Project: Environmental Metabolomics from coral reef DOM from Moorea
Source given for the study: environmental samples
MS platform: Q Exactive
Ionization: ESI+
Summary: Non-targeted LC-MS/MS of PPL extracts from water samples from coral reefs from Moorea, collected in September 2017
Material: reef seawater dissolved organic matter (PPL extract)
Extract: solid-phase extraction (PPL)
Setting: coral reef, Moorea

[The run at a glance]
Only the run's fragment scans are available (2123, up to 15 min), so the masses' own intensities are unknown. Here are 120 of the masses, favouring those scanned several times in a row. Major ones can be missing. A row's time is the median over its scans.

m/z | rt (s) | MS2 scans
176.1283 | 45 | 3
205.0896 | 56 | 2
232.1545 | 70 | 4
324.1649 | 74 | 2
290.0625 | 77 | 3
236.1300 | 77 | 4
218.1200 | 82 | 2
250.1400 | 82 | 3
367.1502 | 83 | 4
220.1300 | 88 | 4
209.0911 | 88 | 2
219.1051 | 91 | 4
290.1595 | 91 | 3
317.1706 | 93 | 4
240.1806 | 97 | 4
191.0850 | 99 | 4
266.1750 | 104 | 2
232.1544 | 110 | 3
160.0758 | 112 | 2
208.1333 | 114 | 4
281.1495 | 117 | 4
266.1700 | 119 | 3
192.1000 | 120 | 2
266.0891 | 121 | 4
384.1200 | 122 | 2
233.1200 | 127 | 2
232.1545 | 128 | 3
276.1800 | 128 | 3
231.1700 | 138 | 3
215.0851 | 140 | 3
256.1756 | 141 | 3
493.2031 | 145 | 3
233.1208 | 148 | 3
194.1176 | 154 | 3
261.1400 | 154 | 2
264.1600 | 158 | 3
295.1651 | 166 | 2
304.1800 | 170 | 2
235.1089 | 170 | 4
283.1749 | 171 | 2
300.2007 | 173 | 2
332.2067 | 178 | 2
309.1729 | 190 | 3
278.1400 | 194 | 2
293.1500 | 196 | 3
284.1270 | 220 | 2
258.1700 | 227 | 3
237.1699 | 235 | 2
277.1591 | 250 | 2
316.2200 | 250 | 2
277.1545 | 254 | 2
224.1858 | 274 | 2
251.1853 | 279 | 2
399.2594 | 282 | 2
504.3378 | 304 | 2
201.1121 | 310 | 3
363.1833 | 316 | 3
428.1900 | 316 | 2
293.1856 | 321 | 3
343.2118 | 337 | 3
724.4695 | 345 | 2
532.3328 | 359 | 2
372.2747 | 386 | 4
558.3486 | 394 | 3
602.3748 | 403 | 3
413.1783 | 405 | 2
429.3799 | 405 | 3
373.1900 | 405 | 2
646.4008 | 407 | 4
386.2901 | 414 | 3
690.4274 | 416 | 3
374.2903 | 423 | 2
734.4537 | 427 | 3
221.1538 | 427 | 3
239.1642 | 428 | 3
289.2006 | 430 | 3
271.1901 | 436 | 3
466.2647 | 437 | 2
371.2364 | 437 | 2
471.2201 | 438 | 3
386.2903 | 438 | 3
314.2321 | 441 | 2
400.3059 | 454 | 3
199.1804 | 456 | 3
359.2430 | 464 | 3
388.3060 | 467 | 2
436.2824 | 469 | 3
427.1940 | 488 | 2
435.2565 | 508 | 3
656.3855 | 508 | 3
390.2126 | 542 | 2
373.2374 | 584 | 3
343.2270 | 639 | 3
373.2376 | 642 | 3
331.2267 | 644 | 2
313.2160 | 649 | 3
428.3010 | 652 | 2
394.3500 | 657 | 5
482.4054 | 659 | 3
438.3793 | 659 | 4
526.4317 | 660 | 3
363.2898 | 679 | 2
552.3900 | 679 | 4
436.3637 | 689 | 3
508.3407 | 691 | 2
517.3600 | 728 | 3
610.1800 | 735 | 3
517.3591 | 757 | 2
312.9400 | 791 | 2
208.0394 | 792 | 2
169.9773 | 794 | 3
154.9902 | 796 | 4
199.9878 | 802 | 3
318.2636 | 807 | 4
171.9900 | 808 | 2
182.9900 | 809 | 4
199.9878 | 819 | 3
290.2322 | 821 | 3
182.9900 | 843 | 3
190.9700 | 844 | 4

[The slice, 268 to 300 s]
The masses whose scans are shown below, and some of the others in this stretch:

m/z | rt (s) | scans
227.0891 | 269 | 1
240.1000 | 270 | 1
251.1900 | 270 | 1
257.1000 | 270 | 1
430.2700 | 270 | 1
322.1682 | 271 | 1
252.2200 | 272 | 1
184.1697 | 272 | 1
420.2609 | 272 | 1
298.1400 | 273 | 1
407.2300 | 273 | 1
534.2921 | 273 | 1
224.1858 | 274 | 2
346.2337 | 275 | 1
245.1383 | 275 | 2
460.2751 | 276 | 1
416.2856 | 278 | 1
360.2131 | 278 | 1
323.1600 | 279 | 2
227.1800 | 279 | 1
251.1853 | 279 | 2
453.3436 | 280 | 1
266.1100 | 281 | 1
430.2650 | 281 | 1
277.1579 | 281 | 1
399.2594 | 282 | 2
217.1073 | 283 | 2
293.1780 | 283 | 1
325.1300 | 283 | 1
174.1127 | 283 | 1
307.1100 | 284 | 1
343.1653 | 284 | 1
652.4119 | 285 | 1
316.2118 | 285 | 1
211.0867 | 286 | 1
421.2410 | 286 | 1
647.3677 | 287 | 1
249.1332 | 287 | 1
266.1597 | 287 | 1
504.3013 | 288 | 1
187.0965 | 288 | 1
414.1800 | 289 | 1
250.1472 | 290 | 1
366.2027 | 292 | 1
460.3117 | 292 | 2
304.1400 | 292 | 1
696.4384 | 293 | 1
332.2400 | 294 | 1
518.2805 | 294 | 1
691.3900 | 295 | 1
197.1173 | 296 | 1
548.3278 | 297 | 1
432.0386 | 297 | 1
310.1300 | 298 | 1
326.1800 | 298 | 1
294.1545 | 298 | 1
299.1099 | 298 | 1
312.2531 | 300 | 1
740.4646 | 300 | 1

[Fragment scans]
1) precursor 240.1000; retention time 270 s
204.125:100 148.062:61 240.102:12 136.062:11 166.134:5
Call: Fragments: 204.125 C10H14N5+, 148.062 C6H6N5+. Best ion formula, uncertain: C10H15ClN5+.

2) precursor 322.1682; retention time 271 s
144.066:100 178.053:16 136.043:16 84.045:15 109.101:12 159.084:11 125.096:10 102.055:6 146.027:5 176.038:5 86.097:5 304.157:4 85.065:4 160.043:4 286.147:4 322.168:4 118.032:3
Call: C14H28NO5S+; most likely C14H27NO5S as [M+H]+. No structure assigned. Class: Carboxylic acids and derivatives.

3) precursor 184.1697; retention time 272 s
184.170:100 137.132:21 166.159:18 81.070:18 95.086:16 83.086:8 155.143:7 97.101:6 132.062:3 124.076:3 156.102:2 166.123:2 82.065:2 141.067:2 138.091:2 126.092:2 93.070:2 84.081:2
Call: Assigned product ions: 166.159 C11H20N+, 155.143 C10H19O+, 137.132 C10H17+, 95.086 C7H11+, 83.086 C6H11+, 81.070 C6H9+. Composition C11H22NO+; not identified further.

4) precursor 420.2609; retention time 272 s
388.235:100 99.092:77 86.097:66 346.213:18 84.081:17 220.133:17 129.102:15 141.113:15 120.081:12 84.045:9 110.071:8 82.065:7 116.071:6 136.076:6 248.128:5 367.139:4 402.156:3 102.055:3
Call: Peaks explained: 388.235 C20H30N5O3+, 99.092 C5H11N2+, 86.097 C5H12N+. Best ion formula, uncertain: C21H34N5O4+.

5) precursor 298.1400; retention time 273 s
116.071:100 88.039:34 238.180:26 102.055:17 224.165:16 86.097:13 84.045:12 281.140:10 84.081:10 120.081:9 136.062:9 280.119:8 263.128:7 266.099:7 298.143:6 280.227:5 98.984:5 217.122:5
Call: Tentative formulas, best first: C13H20N3O5+ 0.09. Fragments with one fitting formula: 116.071 C5H10NO2+, 102.055 C4H8NO2+, 88.039 C3H6NO2+, 86.097 C5H12N+, 84.045 C4H6NO+.

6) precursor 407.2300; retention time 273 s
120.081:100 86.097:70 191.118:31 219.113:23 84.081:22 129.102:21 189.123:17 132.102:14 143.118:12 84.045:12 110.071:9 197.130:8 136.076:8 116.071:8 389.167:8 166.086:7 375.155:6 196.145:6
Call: Assigned ions: 120.081 C8H10N+, 86.097 C5H12N+. C20H31N4O5+; most likely C20H30N4O5 as [M+H]+. No structure assigned. Class: Polypeptides.
Structure candidates for C20H30N4O5 [M+H]+, most likely first:
CCC(C)C(NC(=O)CNC(=O)C(Cc1ccccc1)NC(=O)C(C)N)C(=O)O (in silico): 10%
CC(C)CC(NC(=O)CNC(=O)C(Cc1ccccc1)NC(=O)C(C)N)C(=O)O (in silico): 3%
none of these: 87%

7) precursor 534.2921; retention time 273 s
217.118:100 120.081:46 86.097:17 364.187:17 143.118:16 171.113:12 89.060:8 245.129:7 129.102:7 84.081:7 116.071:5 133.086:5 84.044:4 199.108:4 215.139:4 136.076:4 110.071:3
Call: Peaks explained: 217.118 C9H17N2O4+, 120.081 C8H10N+, 86.097 C5H12N+. C26H40N5O7+; most likely C26H39N5O7 as [M+H]+. No structure assigned. Class: Polypeptides.

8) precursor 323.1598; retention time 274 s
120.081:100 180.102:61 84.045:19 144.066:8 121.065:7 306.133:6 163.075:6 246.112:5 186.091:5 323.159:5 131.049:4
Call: Peaks explained: 180.102 C10H14NO2+, 163.075 C10H11O2+, 144.066 C6H10NO3+, 131.049 C9H7O+, 121.065 C8H9O+, 120.081 C8H10N+. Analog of 3-amino-4-((1-methoxy-1-oxo-3-phenylpropan-2-yl)amino)-2-oxobutanoic acid pentanoyl chloride (CCCCC(=O)NC(CNC(Cc1ccccc1)C(=O)OC)C(=O)C(=O)O); mass difference -56.0262, -C3H4O. That gives C16H22N2O5 ([M+H]+). The scaffold is a hypothesis.

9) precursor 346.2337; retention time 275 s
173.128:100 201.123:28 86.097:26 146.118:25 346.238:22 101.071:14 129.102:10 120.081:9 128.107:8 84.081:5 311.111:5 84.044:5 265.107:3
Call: Fragments: 201.123 C9H17N2O3+, 173.128 C8H17N2O2+, 146.118 C7H16NO2+, 129.102 C6H13N2O+, 101.071 C4H9N2O+, 86.097 C5H12N+. C16H32N3O5+; most likely C16H31N3O5 as [M+H]+. No structure assigned.

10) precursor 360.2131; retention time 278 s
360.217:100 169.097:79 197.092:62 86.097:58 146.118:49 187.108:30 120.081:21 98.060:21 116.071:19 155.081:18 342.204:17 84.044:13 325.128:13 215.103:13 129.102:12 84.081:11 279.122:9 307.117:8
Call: Tentative formulas, best first: C16H30N3O6+ 0.87. If right, neutral C16H29N3O6, [M+H]+. Under C16H30N3O6+: peaks explained: 197.092 C9H13N2O3+, 187.108 C8H15N2O3+, 169.097 C8H13N2O2+, 146.118 C7H16NO2+, 120.081 C8H10N+, 86.097 C5H12N+.

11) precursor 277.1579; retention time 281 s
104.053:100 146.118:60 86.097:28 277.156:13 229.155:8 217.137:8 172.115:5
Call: Fragments: 146.118 C7H16NO2+, 104.053 C4H10NS+. C12H25N2O3S+; most likely C12H24N2O3S as [M+H]+. No structure assigned.

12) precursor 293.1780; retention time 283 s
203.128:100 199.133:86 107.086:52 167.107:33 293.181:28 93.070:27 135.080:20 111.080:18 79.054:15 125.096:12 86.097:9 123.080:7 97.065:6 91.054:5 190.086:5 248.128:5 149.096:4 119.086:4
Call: Tentative formulas, best first: C14H29O4S+ 0.56. If right, neutral C14H28O4S, [M+H]+. Under C14H29O4S+: peaks explained: 203.128 C10H19O4+, 199.133 C11H19O3+, 107.086 C8H11+.

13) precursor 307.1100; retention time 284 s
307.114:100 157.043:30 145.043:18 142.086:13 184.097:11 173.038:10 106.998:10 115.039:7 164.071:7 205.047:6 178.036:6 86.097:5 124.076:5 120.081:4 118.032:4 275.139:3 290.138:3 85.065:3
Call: Fragments with one fitting formula: 142.086 C7H12NO2+, 124.076 C7H10NO+, 120.081 C8H10N+, 115.039 C5H7O3+, 86.097 C5H12N+.

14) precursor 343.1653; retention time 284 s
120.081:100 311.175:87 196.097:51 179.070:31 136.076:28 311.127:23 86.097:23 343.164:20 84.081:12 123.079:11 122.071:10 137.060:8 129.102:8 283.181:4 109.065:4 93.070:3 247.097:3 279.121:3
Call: Assigned ions: 196.097 C10H14NO3+, 179.070 C10H11O3+, 136.076 C8H10NO+, 120.081 C8H10N+, 86.097 C5H12N+, 84.081 C5H10N+. C19H23N2O4+; most likely C19H22N2O4 as [M+H]+. No structure assigned. Class: Carboxylic acids and derivatives.
Structure candidates for C19H22N2O4 [M+H]+, most likely first:
COC(=O)C(Cc1ccc(O)cc1)NC(=O)C(N)Cc1ccccc1 (in silico): 11%
none of these: 89%

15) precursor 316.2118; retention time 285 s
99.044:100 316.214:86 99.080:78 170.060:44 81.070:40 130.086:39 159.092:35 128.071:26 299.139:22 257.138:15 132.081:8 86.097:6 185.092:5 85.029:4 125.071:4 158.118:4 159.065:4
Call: Peaks explained: 99.080 C6H11O+, 99.044 C5H7O2+, 81.070 C6H9+. Composition C16H30NO5+; not identified further.

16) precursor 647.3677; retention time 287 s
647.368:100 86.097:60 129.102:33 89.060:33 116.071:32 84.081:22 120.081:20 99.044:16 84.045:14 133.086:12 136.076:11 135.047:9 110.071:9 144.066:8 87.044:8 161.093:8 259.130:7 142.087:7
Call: Fragments with one fitting formula: 129.102 C6H13N2O+, 116.071 C5H10NO2+, 89.060 C4H9O2+, 86.097 C5H12N+, 84.081 C5H10N+.

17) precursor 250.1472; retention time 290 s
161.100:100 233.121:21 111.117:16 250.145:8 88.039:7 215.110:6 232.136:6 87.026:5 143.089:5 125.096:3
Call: Assigned product ions: 233.121 C11H21O3S+, 161.100 C8H17OS+. Composition C11H24NO3S+; not identified further.

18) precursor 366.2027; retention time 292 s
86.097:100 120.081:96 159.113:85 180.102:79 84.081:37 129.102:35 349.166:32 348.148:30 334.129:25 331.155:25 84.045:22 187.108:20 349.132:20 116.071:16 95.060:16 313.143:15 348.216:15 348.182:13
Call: Assigned ions: 180.102 C10H14NO2+, 159.113 C7H15N2O2+, 120.081 C8H10N+, 86.097 C5H12N+. C18H28N3O5+; most likely C18H27N3O5 as [M+H]+. No structure assigned.
Structure candidates for C18H27N3O5 [M+H]+, most likely first:
Leu-Ser-Phe, CC(C)CC(N)C(=O)NC(CO)C(=O)NC(Cc1ccccc1)C(=O)O: 19%
Ser-Leu-Phe, CC(C)CC(NC(=O)C(N)CO)C(=O)NC(Cc1ccccc1)C(=O)O: 12%
Leu-Phe-Ser, CC(C)CC(N)C(=O)NC(Cc1ccccc1)C(=O)NC(CO)C(=O)O: 5%
Ser-Ile-Phe, CCC(C)C(NC(=O)C(N)CO)C(=O)NC(Cc1ccccc1)C(=O)O: 3%
none of these: 61%

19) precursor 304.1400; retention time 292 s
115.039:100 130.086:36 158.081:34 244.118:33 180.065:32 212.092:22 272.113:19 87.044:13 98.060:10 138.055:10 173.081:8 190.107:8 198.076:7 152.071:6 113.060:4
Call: Peaks explained: 244.118 C11H18NO5+, 158.081 C7H12NO3+, 130.086 C6H12NO2+, 115.039 C5H7O3+. C13H22NO7+; most likely C13H21NO7 as [M+H]+. No structure assigned. Class: Carboxylic acids and derivatives.

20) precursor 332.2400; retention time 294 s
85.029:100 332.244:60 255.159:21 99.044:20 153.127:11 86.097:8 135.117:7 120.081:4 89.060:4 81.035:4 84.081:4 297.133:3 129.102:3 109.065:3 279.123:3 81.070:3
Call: Fragments with one fitting formula: 135.117 C10H15+, 99.044 C5H7O2+, 86.097 C5H12N+, 85.029 C4H5O2+.

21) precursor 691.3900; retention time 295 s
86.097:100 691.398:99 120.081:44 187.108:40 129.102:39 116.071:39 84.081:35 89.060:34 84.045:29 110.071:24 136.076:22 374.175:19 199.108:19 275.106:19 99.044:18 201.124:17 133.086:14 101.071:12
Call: Fragments with one fitting formula: 129.102 C6H13N2O+, 120.081 C8H10N+, 116.071 C5H10NO2+, 86.097 C5H12N+, 84.081 C5H10N+.

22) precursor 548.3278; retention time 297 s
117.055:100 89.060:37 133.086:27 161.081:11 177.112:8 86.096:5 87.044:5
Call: Fragments: 177.112 C8H17O4+, 161.081 C7H13O4+, 133.086 C6H13O3+, 117.055 C5H9O3+, 89.060 C4H9O2+, 87.044 C4H7O2+. Composition C23H50NO13+; not identified further. Class: Carboxylic acids and derivatives.

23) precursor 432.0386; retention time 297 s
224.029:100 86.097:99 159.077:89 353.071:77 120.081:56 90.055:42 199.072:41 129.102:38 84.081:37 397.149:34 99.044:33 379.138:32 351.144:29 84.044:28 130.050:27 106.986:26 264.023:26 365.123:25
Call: Fragments with one fitting formula: 159.077 C6H11N2O3+, 129.102 C6H13N2O+, 120.081 C8H10N+, 90.055 C3H8NO2+, 86.097 C5H12N+.

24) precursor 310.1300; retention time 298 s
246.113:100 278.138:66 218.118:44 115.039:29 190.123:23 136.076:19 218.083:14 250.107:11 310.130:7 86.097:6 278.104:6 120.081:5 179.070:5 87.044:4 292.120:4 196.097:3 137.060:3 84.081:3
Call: Fragment formulas: 246.113 C14H16NO3+, 218.118 C13H16NO2+, 190.123 C12H16NO+, 115.039 C5H7O3+. Tentatively COC(=O)CCC(=O)NC(Cc1ccc(O)cc1)C(=O)OC or a related isomer (C15H19NO6, [M+H]+). Class: Carboxylic acids and derivatives.

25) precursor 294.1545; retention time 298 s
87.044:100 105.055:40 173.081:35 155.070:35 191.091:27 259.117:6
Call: Peaks explained: 173.081 C8H13O4+, 105.055 C4H9O3+, 87.044 C4H7O2+. Tentatively 3R-[3R-(3R-Hydroxybutyryloxy)-butyryloxy)buteric acid, CC(O)CC(=O)OC(C)CC(=O)OC(C)CC(=O)O (C12H20O7, [M+NH4]+). Class: Carboxylic acids and derivatives.
Structure candidates for C12H20O7 [M+NH4]+, most likely first:
3R-[3R-(3R-Hydroxybutyryloxy)-butyryloxy)buteric acid, CC(O)CC(=O)OC(C)CC(=O)OC(C)CC(=O)O: 70%
none of these: 30%

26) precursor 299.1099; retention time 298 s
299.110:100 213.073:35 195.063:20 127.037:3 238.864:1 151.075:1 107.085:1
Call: Comes out with scan 25, and together they fit one molecule, C12H20O7, as [M+NH4]+ there and [M+Na]+ here. The ion is then C12H20NaO7+.
Structure candidates for C12H20O7 [M+Na]+, most likely first:
3R-[3R-(3R-Hydroxybutyryloxy)-butyryloxy)buteric acid, CC(O)CC(=O)OC(C)CC(=O)OC(C)CC(=O)O: 49%
none of these: 51%

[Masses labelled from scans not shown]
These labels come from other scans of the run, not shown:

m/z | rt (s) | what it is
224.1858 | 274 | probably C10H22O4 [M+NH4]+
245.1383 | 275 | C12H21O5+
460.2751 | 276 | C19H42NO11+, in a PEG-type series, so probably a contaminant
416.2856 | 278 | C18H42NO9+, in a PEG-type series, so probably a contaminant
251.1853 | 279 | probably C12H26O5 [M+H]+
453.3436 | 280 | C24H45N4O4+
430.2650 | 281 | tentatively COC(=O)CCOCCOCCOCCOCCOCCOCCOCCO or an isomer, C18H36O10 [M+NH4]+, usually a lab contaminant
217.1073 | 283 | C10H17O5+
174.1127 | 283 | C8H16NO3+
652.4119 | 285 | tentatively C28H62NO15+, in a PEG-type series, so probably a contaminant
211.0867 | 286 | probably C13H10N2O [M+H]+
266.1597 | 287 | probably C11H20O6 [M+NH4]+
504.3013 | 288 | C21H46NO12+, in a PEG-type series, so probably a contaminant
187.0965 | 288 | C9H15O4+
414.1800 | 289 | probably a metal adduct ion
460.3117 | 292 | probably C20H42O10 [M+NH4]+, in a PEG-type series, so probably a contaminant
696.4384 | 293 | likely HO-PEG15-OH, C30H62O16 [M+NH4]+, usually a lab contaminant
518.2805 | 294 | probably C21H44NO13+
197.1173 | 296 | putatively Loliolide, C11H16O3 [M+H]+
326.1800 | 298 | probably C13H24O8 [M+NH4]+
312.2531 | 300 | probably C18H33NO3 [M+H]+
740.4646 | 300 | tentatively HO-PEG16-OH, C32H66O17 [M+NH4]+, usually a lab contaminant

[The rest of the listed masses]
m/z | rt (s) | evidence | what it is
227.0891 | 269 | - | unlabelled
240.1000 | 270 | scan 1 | tentatively C10H15ClN5+
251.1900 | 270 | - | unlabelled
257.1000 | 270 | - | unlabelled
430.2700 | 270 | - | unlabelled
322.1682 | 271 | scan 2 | probably C14H27NO5S [M+H]+
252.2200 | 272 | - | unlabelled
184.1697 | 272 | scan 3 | C11H22NO+
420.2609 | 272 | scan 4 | tentatively C21H34N5O4+
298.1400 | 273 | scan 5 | unlabelled
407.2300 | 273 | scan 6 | probably C20H30N4O5 [M+H]+
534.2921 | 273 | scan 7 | probably C26H39N5O7 [M+H]+
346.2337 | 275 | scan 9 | probably C16H31N3O5 [M+H]+
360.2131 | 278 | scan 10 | unlabelled
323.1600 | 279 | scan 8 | probably C16H22N2O5 [M+H]+
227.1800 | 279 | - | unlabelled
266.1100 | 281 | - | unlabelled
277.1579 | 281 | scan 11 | probably C12H24N2O3S [M+H]+
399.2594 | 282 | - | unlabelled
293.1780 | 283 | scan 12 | unlabelled
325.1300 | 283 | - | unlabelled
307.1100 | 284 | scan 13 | unlabelled
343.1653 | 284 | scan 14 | probably C19H22N2O4 [M+H]+
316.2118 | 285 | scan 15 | C16H30NO5+
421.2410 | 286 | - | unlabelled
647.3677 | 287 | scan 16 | unlabelled
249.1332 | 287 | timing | probably [M+H]+ of the molecule that gives 266.1597 (C11H20O6)
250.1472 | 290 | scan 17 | C11H24NO3S+
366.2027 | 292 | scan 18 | probably C18H27N3O5 [M+H]+
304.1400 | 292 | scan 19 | probably C13H21NO7 [M+H]+
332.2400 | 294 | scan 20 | unlabelled
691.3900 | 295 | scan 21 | unlabelled
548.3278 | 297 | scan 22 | C23H50NO13+, in a PEG-type series, so probably a contaminant
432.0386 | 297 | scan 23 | unlabelled
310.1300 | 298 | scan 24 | tentatively COC(=O)CCC(=O)NC(Cc1ccc(O)cc1)C(=O)OC or an isomer, C15H19NO6 [M+H]+
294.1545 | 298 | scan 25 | tentatively 3R-[3R-(3R-Hydroxybutyryloxy)-butyryloxy)buteric acid, C12H20O7 [M+NH4]+
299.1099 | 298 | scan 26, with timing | probably [M+Na]+ of the molecule that gives 294.1545 (C12H20O7)

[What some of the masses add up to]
- At 287 s, 2 masses probably come from one molecule, C11H20O6: 266.1597 [M+NH4]+ and 249.1332 [M+H]+.
- At 298 s, 2 masses probably come from one molecule, tentatively 3R-[3R-(3R-Hydroxybutyryloxy)-butyryloxy)buteric acid (C12H20O7): 294.1545 [M+NH4]+ and 299.1099 [M+Na]+.